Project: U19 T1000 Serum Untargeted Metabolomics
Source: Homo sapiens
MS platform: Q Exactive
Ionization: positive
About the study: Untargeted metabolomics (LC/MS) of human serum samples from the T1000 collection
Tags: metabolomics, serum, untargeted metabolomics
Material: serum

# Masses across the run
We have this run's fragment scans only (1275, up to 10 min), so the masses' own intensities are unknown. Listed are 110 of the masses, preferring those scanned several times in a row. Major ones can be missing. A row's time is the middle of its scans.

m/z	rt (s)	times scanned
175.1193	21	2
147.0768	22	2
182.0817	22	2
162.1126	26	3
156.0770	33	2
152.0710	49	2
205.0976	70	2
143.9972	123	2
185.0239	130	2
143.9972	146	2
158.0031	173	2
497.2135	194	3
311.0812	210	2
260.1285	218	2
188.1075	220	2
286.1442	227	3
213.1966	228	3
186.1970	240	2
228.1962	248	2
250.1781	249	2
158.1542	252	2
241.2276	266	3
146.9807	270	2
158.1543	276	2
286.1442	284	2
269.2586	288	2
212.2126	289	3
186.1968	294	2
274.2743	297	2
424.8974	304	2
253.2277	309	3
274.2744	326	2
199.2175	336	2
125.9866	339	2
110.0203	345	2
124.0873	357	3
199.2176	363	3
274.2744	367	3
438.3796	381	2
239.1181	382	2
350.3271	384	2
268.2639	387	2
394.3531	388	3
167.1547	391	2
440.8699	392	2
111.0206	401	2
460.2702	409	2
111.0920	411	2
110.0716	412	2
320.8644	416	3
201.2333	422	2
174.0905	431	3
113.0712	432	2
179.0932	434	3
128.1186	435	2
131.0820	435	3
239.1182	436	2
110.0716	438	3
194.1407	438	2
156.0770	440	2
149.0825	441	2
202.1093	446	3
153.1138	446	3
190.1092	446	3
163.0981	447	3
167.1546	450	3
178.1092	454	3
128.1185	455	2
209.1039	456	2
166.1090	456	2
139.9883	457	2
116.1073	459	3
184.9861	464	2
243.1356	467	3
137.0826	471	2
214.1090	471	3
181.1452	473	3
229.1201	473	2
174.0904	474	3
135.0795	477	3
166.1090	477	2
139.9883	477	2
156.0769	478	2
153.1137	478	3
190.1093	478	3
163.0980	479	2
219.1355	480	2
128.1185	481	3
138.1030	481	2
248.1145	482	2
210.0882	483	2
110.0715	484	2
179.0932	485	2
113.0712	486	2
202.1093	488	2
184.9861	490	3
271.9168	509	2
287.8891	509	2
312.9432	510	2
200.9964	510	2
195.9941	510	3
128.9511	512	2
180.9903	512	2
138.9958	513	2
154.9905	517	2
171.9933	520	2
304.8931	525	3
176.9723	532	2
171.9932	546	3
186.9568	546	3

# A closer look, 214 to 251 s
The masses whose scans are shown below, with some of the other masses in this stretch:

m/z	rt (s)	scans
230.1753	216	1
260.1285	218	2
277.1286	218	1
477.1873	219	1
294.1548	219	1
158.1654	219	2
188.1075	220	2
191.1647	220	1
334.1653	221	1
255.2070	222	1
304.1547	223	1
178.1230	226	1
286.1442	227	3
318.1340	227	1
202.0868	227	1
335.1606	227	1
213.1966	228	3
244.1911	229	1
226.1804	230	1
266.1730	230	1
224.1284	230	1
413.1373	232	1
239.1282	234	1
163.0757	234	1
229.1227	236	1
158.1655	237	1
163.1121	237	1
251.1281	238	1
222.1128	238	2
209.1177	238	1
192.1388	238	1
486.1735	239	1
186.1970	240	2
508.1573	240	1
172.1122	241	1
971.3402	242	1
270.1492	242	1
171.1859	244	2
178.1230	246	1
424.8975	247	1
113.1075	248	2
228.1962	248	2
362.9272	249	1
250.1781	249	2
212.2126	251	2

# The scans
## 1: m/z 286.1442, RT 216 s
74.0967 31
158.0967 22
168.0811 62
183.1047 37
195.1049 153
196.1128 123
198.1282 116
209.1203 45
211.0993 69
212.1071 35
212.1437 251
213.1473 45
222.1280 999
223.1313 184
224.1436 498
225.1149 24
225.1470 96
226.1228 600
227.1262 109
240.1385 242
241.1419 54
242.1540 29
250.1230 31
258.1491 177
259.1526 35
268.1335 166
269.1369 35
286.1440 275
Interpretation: C17H20NO3+; most likely C17H19NO3 as [M+H]+. No structure assigned. Class: Indoles and derivatives.
Assigned peaks: m/z 168.0811 C12H10N+ (C5H10O3 lost); m/z 195.1049 C14H13N+•; m/z 196.1128 C14H14N+ (C3H6O3 lost); m/z 198.1282 C14H16N+ (C3H4O3 lost); m/z 212.1437 C15H18N+ (C2H2O3 lost); m/z 222.1280 C16H16N+ (CH2O2 + H2O lost); m/z 224.1436 C16H18N+ (CH2O3 lost); m/z 226.1228 C15H16NO+ (C2H4O2 lost); m/z 240.1385 C16H18NO+ (CH2O2 lost); m/z 258.1491 C16H20NO2+ (CO lost); m/z 268.1335 C17H18NO2+ (H2O lost); m/z 286.1440 C17H20NO3+ (precursor)

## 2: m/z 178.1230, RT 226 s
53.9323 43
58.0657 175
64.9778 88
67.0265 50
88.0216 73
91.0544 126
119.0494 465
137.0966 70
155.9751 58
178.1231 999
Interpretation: Composition C11H16NO+; not identified further.
Assigned peaks: m/z 58.0657 C3H8N+ (C8H8O lost); m/z 91.0544 C7H7+ (C4H9NO lost); m/z 119.0494 C8H7O+ (C3H9N lost); m/z 137.0966 C9H13O+ (C2H3N lost); m/z 178.1231 C11H16NO+ (precursor)

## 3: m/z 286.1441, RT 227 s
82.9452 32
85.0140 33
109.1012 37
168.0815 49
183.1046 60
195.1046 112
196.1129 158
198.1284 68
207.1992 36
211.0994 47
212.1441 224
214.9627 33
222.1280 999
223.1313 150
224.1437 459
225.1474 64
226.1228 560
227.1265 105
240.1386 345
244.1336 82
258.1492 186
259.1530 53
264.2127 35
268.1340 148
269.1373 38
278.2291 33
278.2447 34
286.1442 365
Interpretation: C17H20NO3+; most likely C17H19NO3 as [M+H]+. No structure assigned.
Assigned peaks: m/z 168.0815 C12H10N+ (C5H10O3 lost); m/z 195.1046 C14H13N+•; m/z 196.1129 C14H14N+ (C3H6O3 lost); m/z 198.1284 C14H16N+ (C3H4O3 lost); m/z 212.1441 C15H18N+ (C2H2O3 lost); m/z 222.1280 C16H16N+ (CH2O2 + H2O lost); m/z 224.1437 C16H18N+ (CH2O3 lost); m/z 226.1228 C15H16NO+ (C2H4O2 lost); m/z 240.1386 C16H18NO+ (CH2O2 lost); m/z 244.1336 C15H18NO2+ (C2H2O lost); m/z 258.1492 C16H20NO2+ (CO lost); m/z 268.1340 C17H18NO2+ (H2O lost); m/z 286.1442 C17H20NO3+ (precursor)

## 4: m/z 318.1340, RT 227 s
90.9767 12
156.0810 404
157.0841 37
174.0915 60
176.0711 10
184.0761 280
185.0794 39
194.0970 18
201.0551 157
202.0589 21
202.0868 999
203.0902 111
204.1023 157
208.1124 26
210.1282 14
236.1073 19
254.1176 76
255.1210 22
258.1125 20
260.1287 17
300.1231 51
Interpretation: C17H20NO5+; most likely C17H19NO5 as [M+H]+. No structure assigned.
Assigned peaks: m/z 156.0810 C11H10N+ (C6H10O5 lost); m/z 174.0915 C11H12NO+ (C6H8O4 lost); m/z 184.0761 C12H10NO+ (C5H10O4 lost); m/z 201.0551 C12H9O3+ (C5H11NO2 lost); m/z 202.0868 C12H12NO2+ (C5H8O3 lost); m/z 204.1023 C12H14NO2+ (C5H6O3 lost); m/z 254.1176 C16H16NO2+ (CH2O2 + H2O lost); m/z 300.1231 C17H18NO4+ (H2O lost)
Possible structures for C17H19NO5 [M+H]+ (probability): CCC1(CC(=O)O)OCCc2c1[nH]c1c(CC(=O)O)cccc21 (in silico) (13%); none of these (87%)

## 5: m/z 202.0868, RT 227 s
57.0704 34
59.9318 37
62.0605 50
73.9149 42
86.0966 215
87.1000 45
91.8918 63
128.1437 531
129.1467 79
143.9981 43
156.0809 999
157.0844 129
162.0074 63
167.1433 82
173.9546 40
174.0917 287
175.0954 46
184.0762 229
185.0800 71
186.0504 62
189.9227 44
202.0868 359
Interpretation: C12H12NO2+; most likely C12H11NO2 as [M+H]+. No structure assigned.
Assigned peaks: m/z 156.0809 C11H10N+ (CH2O2 lost); m/z 174.0917 C11H12NO+ (CO lost); m/z 184.0762 C12H10NO+ (H2O lost); m/z 202.0868 C12H12NO2+ (precursor)

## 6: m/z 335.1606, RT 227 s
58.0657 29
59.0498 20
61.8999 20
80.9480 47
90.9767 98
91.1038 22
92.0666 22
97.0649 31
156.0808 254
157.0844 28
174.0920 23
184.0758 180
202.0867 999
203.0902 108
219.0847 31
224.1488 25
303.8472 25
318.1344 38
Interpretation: Comes out with scan 4, and the two masses fit one molecule, C17H19NO5, as [M+H]+ there and [M+NH4]+ here. So this ion is probably C17H23N2O5+.
Assigned peaks: m/z 156.0808 C11H10N+ (C6H13NO5 lost); m/z 184.0758 C12H10NO+ (C5H13NO4 lost); m/z 202.0867 C12H12NO2+ (C5H11NO3 lost)

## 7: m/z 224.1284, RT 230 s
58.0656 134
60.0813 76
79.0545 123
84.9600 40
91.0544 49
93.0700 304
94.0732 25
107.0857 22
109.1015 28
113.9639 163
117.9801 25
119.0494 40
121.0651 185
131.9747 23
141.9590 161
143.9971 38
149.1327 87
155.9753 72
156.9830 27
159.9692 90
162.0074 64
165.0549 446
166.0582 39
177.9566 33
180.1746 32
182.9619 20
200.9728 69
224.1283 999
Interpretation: Composition C12H18NO3+; not identified further.
Assigned peaks: m/z 58.0656 C3H8N+ (C9H10O3 lost); m/z 60.0813 C3H10N+ (C9H8O3 lost); m/z 79.0545 C6H7+ (C6H11NO3 lost); m/z 91.0544 C7H7+ (C5H11NO3 lost); m/z 93.0700 C7H9+ (C5H9NO3 lost); m/z 107.0857 C8H11+ (C4H7NO3 lost); m/z 109.1015 C8H13+ (C4H5NO3 lost); m/z 119.0494 C8H7O+ (C4H11NO2 lost); m/z 121.0651 C8H9O+ (C4H9NO2 lost); m/z 149.1327 C11H17+ (CHNO3 lost); m/z 165.0549 C9H9O3+ (C3H9N lost); m/z 224.1283 C12H18NO3+ (precursor)

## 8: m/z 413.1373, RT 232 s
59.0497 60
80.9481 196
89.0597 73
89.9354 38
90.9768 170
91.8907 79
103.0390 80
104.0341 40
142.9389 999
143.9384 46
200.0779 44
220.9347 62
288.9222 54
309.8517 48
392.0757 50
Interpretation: Small ions: 103.0390 C4H7O3+, 89.0597 C4H9O2+, 59.0497 C3H7O+.

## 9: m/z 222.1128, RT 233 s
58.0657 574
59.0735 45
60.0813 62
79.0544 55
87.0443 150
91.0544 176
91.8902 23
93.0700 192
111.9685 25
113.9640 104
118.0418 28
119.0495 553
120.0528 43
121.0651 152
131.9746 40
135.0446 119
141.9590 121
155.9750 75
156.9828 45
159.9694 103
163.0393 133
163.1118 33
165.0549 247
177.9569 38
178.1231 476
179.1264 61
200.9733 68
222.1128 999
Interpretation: Composition C12H16NO3+; not identified further.
Assigned peaks: m/z 58.0657 C3H8N+ (C9H8O3 lost); m/z 60.0813 C3H10N+ (C9H6O3 lost); m/z 79.0544 C6H7+ (C6H9NO3 lost); m/z 87.0443 C4H7O2+ (C8H9NO lost); m/z 91.0544 C7H7+ (C5H9NO3 lost); m/z 93.0700 C7H9+ (C5H7NO3 lost); m/z 119.0495 C8H7O+ (C4H9NO2 lost); m/z 121.0651 C8H9O+ (C4H7NO2 lost); m/z 135.0446 C8H7O2+ (C4H9NO lost); m/z 163.0393 C9H7O3+ (C3H9N lost); m/z 163.1118 C11H15O+ (CHNO2 lost); m/z 165.0549 C9H9O3+ (C3H7N lost); m/z 178.1231 C11H16NO+ (CO2 lost); m/z 222.1128 C12H16NO3+ (precursor)

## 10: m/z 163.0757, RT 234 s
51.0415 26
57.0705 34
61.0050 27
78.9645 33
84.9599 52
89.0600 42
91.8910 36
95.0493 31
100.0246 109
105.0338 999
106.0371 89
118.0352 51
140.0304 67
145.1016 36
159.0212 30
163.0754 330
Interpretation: Composition C10H11O2+; not identified further.
Assigned peaks: m/z 105.0338 C7H5O+ (C3H6O lost); m/z 163.0754 C10H11O2+ (precursor)
Possible structures for C10H10O2 [M+H]+ (probability): Benzoylacetone, CC(=O)CC(=O)c1ccccc1 (23%); Allyl benzoate, C=CCOC(=O)c1ccccc1 (10%); none of these (67%)

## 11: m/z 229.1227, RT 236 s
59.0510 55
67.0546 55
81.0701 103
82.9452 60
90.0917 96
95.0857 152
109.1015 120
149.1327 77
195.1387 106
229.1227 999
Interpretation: C15H17O2+; most likely C15H16O2 as [M+H]+. No structure assigned.
Assigned peaks: m/z 67.0546 C5H7+ (C10H10O2 lost); m/z 81.0701 C6H9+ (C9H8O2 lost); m/z 95.0857 C7H11+ (C8H6O2 lost); m/z 109.1015 C8H13+ (C7H4O2 lost); m/z 229.1227 C15H17O2+ (precursor)
Possible structures for C15H16O2 [M+H]+ (probability): Bisphenol A, CC(C)(c1ccc(O)cc1)c1ccc(O)cc1 (35%); none of these (65%)

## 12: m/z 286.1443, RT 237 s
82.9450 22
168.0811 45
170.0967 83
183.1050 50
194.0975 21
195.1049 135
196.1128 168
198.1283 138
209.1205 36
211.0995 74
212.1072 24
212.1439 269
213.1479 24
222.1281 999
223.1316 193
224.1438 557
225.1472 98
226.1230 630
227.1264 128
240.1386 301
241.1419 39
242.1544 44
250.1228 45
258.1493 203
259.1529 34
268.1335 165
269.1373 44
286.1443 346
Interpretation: C17H20NO3+; most likely C17H19NO3 as [M+H]+. No structure assigned. Class: Indoles and derivatives.
Assigned peaks: m/z 168.0811 C12H10N+ (C5H10O3 lost); m/z 170.0967 C12H12N+ (C5H8O3 lost); m/z 195.1049 C14H13N+•; m/z 196.1128 C14H14N+ (C3H6O3 lost); m/z 198.1283 C14H16N+ (C3H4O3 lost); m/z 212.1439 C15H18N+ (C2H2O3 lost); m/z 222.1281 C16H16N+ (CH2O2 + H2O lost); m/z 224.1438 C16H18N+ (CH2O3 lost); m/z 226.1230 C15H16NO+ (C2H4O2 lost); m/z 240.1386 C16H18NO+ (CH2O2 lost); m/z 242.1544 C16H20NO+ (CO2 lost); m/z 250.1228 C17H16NO+ (2 H2O lost); m/z 258.1493 C16H20NO2+ (CO lost); m/z 268.1335 C17H18NO2+ (H2O lost); m/z 286.1443 C17H20NO3+ (precursor)

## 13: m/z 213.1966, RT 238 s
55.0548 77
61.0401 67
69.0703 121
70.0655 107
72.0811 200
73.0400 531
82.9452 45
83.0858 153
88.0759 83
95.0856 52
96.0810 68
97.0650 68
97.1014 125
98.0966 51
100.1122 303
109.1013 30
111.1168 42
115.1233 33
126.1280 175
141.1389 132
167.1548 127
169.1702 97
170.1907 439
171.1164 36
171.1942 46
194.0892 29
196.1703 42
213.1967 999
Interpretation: C12H25N2O+; most likely C12H24N2O as [M+H]+. No structure assigned.
Assigned peaks: m/z 55.0548 C4H7+ (C8H18N2O lost); m/z 69.0703 C5H9+ (C7H16N2O lost); m/z 70.0655 C4H8N+ (C8H17NO lost); m/z 72.0811 C4H10N+ (C8H15NO lost); m/z 73.0400 C2H5N2O+ (C10H20 lost); m/z 83.0858 C6H11+ (C6H14N2O lost); m/z 88.0759 C4H10NO+ (C8H15N lost); m/z 95.0856 C7H11+ (C5H14N2O lost); m/z 96.0810 C6H10N+ (C6H15NO lost); m/z 97.0650 C6H9O+ (C6H16N2 lost); m/z 97.1014 C7H13+ (C5H12N2O lost); m/z 98.0966 C6H12N+ (C6H13NO lost); m/z 100.1122 C6H14N+ (C6H11NO lost); m/z 109.1013 C8H13+ (C4H12N2O lost); m/z 111.1168 C8H15+ (C4H10N2O lost); m/z 115.1233 C6H15N2+ (C6H10O lost); m/z 126.1280 C8H16N+ (C4H9NO lost); m/z 141.1389 C8H17N2+ (C4H8O lost); m/z 167.1548 C10H19N2+ (C2H6O lost); m/z 169.1702 C10H21N2+ (C2H4O lost); m/z 170.1907 C11H24N+ (HNCO lost); m/z 196.1703 C12H22NO+ (NH3 lost); m/z 213.1967 C12H25N2O+ (precursor)
Possible structures for C12H24N2O [M+H]+ (probability): C=CCCCCCCCCCNC(N)=O (in silico) (7%); 5-nonyl-4,5-dihydro-1,3-oxazol-2-amine, CCCCCCCCCC1CN=C(N)O1 (3%); none of these (90%)

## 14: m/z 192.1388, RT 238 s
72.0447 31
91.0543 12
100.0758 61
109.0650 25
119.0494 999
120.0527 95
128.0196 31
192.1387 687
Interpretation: Composition C12H18NO+; not identified further. Class: Benzene and substituted derivatives.
Assigned peaks: m/z 100.0758 C5H10NO+ (C7H8 lost); m/z 119.0494 C8H7O+ (C4H11N lost); m/z 192.1387 C12H18NO+ (precursor)

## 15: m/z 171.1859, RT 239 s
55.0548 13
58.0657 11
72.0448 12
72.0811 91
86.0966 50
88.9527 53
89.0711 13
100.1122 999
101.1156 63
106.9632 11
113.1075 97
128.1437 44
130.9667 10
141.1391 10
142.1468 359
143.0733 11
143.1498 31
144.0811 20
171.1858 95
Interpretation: C10H23N2+; most likely C10H22N2 as [M+H]+. No structure assigned.
Assigned peaks: m/z 72.0811 C4H10N+ (C6H13N lost); m/z 86.0966 C5H12N+ (C5H11N lost); m/z 100.1122 C6H14N+ (C4H9N lost); m/z 113.1075 C6H13N2+ (C4H10 lost); m/z 128.1437 C8H18N+ (C2H5N lost); m/z 171.1858 C10H23N2+ (precursor)
Possible structures for C10H22N2 [M+H]+ (probability): N,N,N',N'-tetraethylethene-1,2-diamine, CCN(C=CN(CC)CC)CC (17%); none of these (83%)

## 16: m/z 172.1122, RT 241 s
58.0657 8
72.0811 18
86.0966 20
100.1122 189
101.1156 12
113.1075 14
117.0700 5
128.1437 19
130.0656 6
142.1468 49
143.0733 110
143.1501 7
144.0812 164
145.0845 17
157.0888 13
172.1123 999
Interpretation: Composition C12H14N+; not identified further.

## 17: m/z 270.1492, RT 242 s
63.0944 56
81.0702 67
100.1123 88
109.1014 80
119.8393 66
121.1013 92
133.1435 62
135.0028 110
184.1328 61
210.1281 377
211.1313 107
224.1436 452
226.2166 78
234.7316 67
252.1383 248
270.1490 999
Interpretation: C17H20NO2+; most likely C17H19NO2 as [M+H]+. No structure assigned.
Assigned peaks: m/z 81.0702 C6H9+ (C11H11NO2 lost); m/z 100.1123 C6H14N+ (C11H6O2 lost); m/z 109.1014 C8H13+ (C9H7NO2 lost); m/z 121.1013 C9H13+ (C8H7NO2 lost); m/z 210.1281 C15H16N+ (C2H4O2 lost); m/z 224.1436 C16H18N+ (CH2O2 lost); m/z 252.1383 C17H18NO+ (H2O lost); m/z 270.1490 C17H20NO2+ (precursor)

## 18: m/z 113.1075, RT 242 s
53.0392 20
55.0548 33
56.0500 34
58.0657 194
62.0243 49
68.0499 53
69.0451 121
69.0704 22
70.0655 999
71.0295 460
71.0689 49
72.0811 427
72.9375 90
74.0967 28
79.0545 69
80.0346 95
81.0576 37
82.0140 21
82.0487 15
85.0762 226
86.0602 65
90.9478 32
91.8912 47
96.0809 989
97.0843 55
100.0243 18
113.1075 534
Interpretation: Composition C6H13N2+; not identified further.
Assigned peaks: m/z 58.0657 C3H8N+ (C3H5N lost); m/z 68.0499 C4H6N+ (C2H7N lost); m/z 69.0451 C3H5N2+ (C3H8 lost); m/z 70.0655 C4H8N+ (C2H5N lost); m/z 72.0811 C4H10N+ (C2H3N lost); m/z 85.0762 C4H9N2+ (C2H4 lost); m/z 96.0809 C6H10N+ (NH3 lost); m/z 113.1075 C6H13N2+ (precursor)

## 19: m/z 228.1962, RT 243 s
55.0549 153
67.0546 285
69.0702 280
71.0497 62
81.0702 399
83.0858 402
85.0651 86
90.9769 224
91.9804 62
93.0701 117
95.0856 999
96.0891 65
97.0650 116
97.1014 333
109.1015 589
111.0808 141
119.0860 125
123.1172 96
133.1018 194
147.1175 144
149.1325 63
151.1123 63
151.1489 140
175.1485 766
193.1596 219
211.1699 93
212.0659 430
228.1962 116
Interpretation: Composition C13H26NO2+; not identified further. Class: Fatty Acyls.
Assigned peaks: m/z 55.0549 C4H7+ (C9H19NO2 lost); m/z 67.0546 C5H7+ (C8H19NO2 lost); m/z 69.0702 C5H9+ (C8H17NO2 lost); m/z 71.0497 C4H7O+ (C9H19NO lost); m/z 81.0702 C6H9+ (C7H17NO2 lost); m/z 83.0858 C6H11+ (C7H15NO2 lost); m/z 85.0651 C5H9O+ (C8H17NO lost); m/z 93.0701 C7H9+; m/z 95.0856 C7H11+ (C6H15NO2 lost); m/z 97.0650 C6H9O+ (C7H17NO lost); m/z 97.1014 C7H13+ (C6H13NO2 lost); m/z 109.1015 C8H13+ (C5H13NO2 lost); m/z 111.0808 C7H11O+ (C6H15NO lost); m/z 119.0860 C9H11+; m/z 123.1172 C9H15+ (C4H11NO2 lost); m/z 133.1018 C10H13+; m/z 147.1175 C11H15+; m/z 149.1325 C11H17+; m/z 151.1123 C10H15O+; m/z 151.1489 C11H19+ (C2H7NO2 lost); m/z 175.1485 C13H19+ (2 H2O + NH3 lost); m/z 193.1596 C13H21O+ (H2O + NH3 lost); m/z 211.1699 C13H23O2+ (NH3 lost); m/z 228.1962 C13H26NO2+ (precursor)

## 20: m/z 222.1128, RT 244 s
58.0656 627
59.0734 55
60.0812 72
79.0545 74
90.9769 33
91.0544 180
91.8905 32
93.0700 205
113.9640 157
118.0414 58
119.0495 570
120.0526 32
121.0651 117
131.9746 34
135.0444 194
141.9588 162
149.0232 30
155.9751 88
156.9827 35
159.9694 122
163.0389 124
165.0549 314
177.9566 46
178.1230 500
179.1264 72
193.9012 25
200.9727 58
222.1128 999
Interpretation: Composition C12H16NO3+; not identified further.
Assigned peaks: m/z 58.0656 C3H8N+ (C9H8O3 lost); m/z 60.0812 C3H10N+ (C9H6O3 lost); m/z 79.0545 C6H7+ (C6H9NO3 lost); m/z 91.0544 C7H7+ (C5H9NO3 lost); m/z 93.0700 C7H9+ (C5H7NO3 lost); m/z 119.0495 C8H7O+ (C4H9NO2 lost); m/z 121.0651 C8H9O+ (C4H7NO2 lost); m/z 135.0444 C8H7O2+ (C4H9NO lost); m/z 149.0232 C8H5O3+ (C4H11N lost); m/z 163.0389 C9H7O3+ (C3H9N lost); m/z 165.0549 C9H9O3+ (C3H7N lost); m/z 178.1230 C11H16NO+ (CO2 lost); m/z 222.1128 C12H16NO3+ (precursor)

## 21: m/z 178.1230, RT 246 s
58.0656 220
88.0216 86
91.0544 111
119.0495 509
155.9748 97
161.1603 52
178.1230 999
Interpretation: Composition C11H16NO+; not identified further.
Assigned peaks: m/z 58.0656 C3H8N+ (C8H8O lost); m/z 91.0544 C7H7+ (C4H9NO lost); m/z 119.0495 C8H7O+ (C3H9N lost); m/z 178.1230 C11H16NO+ (precursor)
Possible structures for C11H16NO [M]+ (probability): (3-formylphenyl)methyl-trimethylazanium, C[N+](C)(C)Cc1cccc(C=O)c1 (18%); (2-formylphenyl)methyl-trimethylazanium, C[N+](C)(C)Cc1ccccc1C=O (18%); trimethyl(phenacyl)azanium, C[N+](C)(C)CC(=O)c1ccccc1 (16%); (4-formylphenyl)methyl-trimethylazanium, C[N+](C)(C)Cc1ccc(C=O)cc1 (4%); none of these (44%)

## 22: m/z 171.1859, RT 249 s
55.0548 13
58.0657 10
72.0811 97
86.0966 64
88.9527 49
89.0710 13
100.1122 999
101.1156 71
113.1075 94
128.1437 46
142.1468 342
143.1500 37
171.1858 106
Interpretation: C10H23N2+; most likely C10H22N2 as [M+H]+. No structure assigned.
Assigned peaks: m/z 72.0811 C4H10N+ (C6H13N lost); m/z 86.0966 C5H12N+ (C5H11N lost); m/z 100.1122 C6H14N+ (C4H9N lost); m/z 113.1075 C6H13N2+ (C4H10 lost); m/z 128.1437 C8H18N+ (C2H5N lost); m/z 171.1858 C10H23N2+ (precursor)
Possible structures for C10H22N2 [M+H]+ (probability): N,N,N',N'-tetraethylethene-1,2-diamine, CCN(C=CN(CC)CC)CC (17%); none of these (83%)

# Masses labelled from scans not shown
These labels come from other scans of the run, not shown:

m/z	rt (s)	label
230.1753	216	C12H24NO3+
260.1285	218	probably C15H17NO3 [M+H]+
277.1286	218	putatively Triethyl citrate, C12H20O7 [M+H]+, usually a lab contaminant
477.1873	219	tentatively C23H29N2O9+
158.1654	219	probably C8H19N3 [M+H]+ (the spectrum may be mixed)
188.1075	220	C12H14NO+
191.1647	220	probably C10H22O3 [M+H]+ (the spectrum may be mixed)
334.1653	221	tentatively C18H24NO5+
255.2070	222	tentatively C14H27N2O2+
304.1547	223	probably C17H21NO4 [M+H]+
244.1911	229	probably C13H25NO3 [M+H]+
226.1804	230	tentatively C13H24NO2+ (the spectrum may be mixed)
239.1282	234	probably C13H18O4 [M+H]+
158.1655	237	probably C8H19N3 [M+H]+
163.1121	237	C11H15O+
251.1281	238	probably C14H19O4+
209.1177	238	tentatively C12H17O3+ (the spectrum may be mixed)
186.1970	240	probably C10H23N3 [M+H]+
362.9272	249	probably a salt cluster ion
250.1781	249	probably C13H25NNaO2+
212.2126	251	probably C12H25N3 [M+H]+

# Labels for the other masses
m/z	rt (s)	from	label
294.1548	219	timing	probably [M+NH4]+ of the molecule that gives 277.1286 (putatively Triethyl citrate), usually a lab contaminant
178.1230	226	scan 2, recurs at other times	C11H16NO+ (perhaps background, or a peak's tail)
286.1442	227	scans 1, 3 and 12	probably C17H19NO3 [M+H]+
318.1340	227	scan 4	probably C17H19NO5 [M+H]+
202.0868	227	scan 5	probably C12H11NO2 [M+H]+
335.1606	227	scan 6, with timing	probably [M+NH4]+ of the molecule that gives 318.1340 (C17H19NO5)
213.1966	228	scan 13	probably C12H24N2O [M+H]+
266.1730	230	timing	probably [M+Na]+ of the molecule that gives 244.1911 (C13H25NO3)
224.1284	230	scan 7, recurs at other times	C12H18NO3+ (perhaps background, or a peak's tail)
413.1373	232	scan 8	no label
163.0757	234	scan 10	C10H11O2+
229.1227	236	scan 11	probably C15H16O2 [M+H]+
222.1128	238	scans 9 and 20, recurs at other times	C12H16NO3+ (perhaps background, or a peak's tail)
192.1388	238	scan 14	C12H18NO+
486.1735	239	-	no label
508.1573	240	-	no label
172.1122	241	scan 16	probably C12H14N+
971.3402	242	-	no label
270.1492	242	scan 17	probably C17H19NO2 [M+H]+
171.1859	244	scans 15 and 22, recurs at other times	probably C10H22N2 [M+H]+ (perhaps background, or a peak's tail)
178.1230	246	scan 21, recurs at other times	C11H16NO+ (perhaps background, or a peak's tail)
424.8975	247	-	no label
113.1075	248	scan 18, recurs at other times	C6H13N2+ (perhaps background, or a peak's tail)
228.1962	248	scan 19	C13H26NO2+

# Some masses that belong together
- At 218 s, 2 masses probably come from one molecule, putatively Triethyl citrate (C12H20O7), usually a lab contaminant: 277.1286 [M+H]+ and 294.1548 [M+NH4]+.
- At 227 s, 2 masses probably come from one molecule, C17H19NO5: 318.1340 [M+H]+ and 335.1606 [M+NH4]+.
- At 229 s, 2 masses probably come from one molecule, C13H25NO3: 244.1911 [M+H]+ and 266.1730 [M+Na]+.